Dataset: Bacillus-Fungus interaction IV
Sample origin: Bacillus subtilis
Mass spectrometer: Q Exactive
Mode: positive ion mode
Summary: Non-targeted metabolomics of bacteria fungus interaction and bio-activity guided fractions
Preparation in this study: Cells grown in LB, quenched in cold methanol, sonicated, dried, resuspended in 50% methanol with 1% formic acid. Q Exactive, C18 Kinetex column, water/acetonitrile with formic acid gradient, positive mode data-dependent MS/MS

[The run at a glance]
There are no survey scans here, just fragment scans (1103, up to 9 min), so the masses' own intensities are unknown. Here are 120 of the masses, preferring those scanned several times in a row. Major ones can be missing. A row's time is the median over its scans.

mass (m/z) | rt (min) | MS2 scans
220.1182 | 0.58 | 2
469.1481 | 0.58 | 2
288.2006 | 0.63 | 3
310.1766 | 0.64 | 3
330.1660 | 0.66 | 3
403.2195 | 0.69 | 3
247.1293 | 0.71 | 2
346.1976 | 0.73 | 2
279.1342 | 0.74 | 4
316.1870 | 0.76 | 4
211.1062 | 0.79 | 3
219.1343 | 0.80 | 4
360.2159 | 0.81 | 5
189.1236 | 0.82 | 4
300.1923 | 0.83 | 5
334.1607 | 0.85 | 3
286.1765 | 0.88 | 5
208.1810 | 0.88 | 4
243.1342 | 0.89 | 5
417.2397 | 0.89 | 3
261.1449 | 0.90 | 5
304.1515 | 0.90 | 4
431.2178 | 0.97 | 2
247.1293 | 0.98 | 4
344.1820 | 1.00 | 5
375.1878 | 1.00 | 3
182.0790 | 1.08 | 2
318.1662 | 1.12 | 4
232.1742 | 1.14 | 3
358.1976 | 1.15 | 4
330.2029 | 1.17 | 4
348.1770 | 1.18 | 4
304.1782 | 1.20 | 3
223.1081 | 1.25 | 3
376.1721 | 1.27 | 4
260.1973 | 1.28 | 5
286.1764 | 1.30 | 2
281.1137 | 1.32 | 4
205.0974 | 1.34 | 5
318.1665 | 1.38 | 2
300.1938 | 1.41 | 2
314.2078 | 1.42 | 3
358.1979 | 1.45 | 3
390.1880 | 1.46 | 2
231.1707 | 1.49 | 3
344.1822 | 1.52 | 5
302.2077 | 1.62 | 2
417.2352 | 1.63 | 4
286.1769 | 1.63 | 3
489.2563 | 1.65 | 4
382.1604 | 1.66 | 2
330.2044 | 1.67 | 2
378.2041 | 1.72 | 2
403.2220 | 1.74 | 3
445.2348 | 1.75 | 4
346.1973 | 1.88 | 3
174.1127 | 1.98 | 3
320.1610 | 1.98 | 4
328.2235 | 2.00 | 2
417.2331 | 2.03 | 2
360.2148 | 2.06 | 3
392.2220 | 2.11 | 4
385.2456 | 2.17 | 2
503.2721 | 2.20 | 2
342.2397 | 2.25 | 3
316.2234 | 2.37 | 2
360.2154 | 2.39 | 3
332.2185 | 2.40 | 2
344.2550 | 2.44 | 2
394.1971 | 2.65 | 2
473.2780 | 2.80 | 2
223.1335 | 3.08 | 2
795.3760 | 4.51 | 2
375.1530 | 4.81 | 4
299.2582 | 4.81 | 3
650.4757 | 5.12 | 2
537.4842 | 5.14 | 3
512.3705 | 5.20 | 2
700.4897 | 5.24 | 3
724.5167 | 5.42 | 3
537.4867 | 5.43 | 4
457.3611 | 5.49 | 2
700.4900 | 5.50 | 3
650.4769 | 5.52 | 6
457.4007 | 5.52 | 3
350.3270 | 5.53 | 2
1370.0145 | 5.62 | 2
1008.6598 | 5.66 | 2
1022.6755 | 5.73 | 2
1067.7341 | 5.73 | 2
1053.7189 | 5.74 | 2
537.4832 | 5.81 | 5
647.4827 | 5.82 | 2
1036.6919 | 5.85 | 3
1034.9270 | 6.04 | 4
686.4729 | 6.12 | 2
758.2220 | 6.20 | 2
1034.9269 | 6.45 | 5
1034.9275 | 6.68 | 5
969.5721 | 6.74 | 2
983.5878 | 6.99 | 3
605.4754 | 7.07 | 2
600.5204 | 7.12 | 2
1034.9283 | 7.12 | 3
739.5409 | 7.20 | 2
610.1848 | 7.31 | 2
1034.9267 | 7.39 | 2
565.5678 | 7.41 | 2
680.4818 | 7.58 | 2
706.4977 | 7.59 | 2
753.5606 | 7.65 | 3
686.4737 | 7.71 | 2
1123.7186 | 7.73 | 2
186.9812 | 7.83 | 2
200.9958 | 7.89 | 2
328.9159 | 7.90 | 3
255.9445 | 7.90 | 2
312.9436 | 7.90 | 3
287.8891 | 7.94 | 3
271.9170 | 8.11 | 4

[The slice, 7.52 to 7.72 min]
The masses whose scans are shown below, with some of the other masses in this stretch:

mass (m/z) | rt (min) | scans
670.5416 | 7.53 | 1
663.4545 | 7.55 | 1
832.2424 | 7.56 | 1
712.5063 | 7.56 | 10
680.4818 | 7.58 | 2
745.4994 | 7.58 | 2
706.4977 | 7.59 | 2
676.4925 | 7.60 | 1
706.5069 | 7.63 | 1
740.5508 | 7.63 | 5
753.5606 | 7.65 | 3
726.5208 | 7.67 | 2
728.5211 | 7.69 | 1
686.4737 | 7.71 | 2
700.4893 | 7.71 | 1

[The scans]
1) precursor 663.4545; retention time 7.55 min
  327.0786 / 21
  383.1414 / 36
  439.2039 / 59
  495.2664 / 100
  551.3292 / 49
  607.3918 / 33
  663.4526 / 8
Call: Level 2: Tris(2,4-di-tert-butylphenyl)phosphate | C42H63O4P | [M+H]+ | CC(C)(C)c1ccc(OP(=O)(Oc2ccc(C(C)(C)C)cc2C(C)(C)C)Oc2ccc(C(C)(C)C)cc2C(C)(C)C)c(C(C)(C)C)c1 Isomers are not excluded.
Fragment ions:
- 383.1414: C22H24O4P+
- 439.2039: C26H32O4P+
- 495.2664: C30H40O4P+ loss of C12H24
- 551.3292: C34H48O4P+ loss of C8H16
- 607.3918: C38H56O4P+ loss of C4H8
- 663.4526: precursor

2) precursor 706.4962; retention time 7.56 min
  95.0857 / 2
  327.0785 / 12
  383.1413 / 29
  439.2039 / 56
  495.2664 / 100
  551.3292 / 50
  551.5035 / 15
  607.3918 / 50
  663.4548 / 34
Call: Candidate ion formulas, none certain: C44H69NO4P+, score 0.13. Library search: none.

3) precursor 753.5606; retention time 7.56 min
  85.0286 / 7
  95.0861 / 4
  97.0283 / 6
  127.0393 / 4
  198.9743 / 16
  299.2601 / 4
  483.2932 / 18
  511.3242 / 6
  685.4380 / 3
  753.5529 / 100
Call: Small ions: 127.0393 C6H7O3+, 97.0283 C5H5O2+, 95.0861 C7H11+, 85.0286 C4H5O2+. Formula: undetermined. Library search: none.

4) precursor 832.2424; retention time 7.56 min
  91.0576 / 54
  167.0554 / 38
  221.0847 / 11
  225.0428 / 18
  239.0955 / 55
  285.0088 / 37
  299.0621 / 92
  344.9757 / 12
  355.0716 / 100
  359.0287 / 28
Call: Reads as siloxane background ion. (p = 0.95)

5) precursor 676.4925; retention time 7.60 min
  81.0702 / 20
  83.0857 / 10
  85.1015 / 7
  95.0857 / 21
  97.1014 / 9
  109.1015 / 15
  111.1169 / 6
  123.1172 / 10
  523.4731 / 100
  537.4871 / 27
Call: Composition C36H71NO8P+; not identified further. (p = 0.93).
Fragment ions:
- 81.0702: C6H9+
- 83.0857: C6H11+
- 85.1015: C6H13+
- 95.0857: C7H11+
- 97.1014: C7H13+
- 109.1015: C8H13+
- 111.1169: C8H15+
- 123.1172: C9H15+
- 523.4731: C33H63O4+ loss of C3H8NO4P
- 537.4871: C34H65O4+ loss of C2H6NO4P

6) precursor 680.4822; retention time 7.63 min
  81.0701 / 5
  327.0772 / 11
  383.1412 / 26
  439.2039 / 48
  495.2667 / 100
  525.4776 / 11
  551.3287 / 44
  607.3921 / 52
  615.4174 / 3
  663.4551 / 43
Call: Elutes with scan 1, and the two masses fit one molecule, C42H63O4P, as [M+H]+ there and [M+NH4]+ here. Likely Tris(2,4-di-tert-butylphenyl)phosphate, CC(C)(C)c1ccc(OP(=O)(Oc2ccc(C(C)(C)C)cc2C(C)(C)C)Oc2ccc(C(C)(C)C)cc2C(C)(C)C)c(C(C)(C)C)c1 (C42H63O4P, [M+NH4]+). (p = 0.83). Likely class: Organic phosphoric acids and derivatives.
Fragment ions:
- 81.0701: C6H9+
- 383.1412: C22H24O4P+
- 439.2039: C26H32O4P+
- 495.2667: C30H40O4P+ loss of C12H27N
- 551.3287: C34H48O4P+ loss of C8H19N
- 607.3921: C38H56O4P+ loss of C4H11N
- 663.4551: C42H64O4P+ loss of NH3
Chance of each structure for C42H63O4P [M+NH4]+:
- Tris(2,4-di-tert-butylphenyl)phosphate, CC(C)(C)c1ccc(OP(=O)(Oc2ccc(C(C)(C)C)cc2C(C)(C)C)Oc2ccc(C(C)(C)C)cc2C(C)(C)C)c(C(C)(C)C)c1 83%
- something else 17%

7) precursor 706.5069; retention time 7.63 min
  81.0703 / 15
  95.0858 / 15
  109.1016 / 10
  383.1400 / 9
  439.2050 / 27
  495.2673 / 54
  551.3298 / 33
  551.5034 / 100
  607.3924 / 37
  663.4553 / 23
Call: Small ions: 109.1016 C8H13+, 95.0858 C7H11+, 81.0703 C6H9+. Formula: undetermined. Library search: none.

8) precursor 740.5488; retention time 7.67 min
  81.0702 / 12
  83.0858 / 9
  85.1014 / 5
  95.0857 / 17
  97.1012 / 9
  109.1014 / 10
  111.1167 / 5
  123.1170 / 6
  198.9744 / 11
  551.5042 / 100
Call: Small ions: 123.1170 C9H15+, 109.1014 C8H13+, 97.1012 C7H13+, 95.0857 C7H11+, 83.0858 C6H11+, 81.0702 C6H9+. Candidate ion formulas, none certain: C45H74NO7+, score 0.27. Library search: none.

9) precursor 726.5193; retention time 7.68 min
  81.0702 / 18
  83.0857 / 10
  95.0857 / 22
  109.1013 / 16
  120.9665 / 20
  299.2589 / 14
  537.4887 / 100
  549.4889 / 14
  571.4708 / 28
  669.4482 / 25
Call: Small ions: 109.1013 C8H13+, 95.0857 C7H11+, 83.0857 C6H11+, 81.0702 C6H9+. Formula: undetermined. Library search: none.

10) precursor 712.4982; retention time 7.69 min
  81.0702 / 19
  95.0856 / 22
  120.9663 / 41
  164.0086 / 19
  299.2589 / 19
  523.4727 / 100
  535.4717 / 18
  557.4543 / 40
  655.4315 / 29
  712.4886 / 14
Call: Small ions: 95.0856 C7H11+, 81.0702 C6H9+. Formula: undetermined. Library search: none.

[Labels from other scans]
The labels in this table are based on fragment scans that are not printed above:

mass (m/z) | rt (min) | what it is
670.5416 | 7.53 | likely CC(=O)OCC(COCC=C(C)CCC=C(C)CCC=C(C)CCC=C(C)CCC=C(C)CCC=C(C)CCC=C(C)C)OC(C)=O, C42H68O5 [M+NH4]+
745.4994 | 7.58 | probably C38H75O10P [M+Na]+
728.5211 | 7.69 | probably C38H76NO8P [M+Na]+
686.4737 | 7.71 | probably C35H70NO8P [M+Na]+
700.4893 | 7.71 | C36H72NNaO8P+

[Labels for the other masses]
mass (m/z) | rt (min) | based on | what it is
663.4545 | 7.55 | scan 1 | putatively Tris(2,4-di-tert-butylphenyl)phosphate, C42H63O4P [M+H]+, usually a lab contaminant
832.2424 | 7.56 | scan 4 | probably a siloxane background ion
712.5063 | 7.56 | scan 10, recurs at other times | unassigned (perhaps background, or a peak's tail)
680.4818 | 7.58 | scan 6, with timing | probably [M+NH4]+ of the molecule that gives 663.4545 (putatively Tris(2,4-di-tert-butylphenyl)phosphate), usually a lab contaminant
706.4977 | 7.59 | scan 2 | unassigned
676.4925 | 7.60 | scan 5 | C36H71NO8P+
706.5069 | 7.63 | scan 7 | unassigned
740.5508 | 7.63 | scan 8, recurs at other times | unassigned (perhaps background, or a peak's tail)
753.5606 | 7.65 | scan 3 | unassigned
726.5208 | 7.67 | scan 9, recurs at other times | unassigned (perhaps background, or a peak's tail)

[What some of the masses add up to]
- At 7.55 min, 2 masses probably come from one molecule, putatively Tris(2,4-di-tert-butylphenyl)phosphate (C42H63O4P), usually a lab contaminant: 663.4545 [M+H]+ and 680.4818 [M+NH4]+.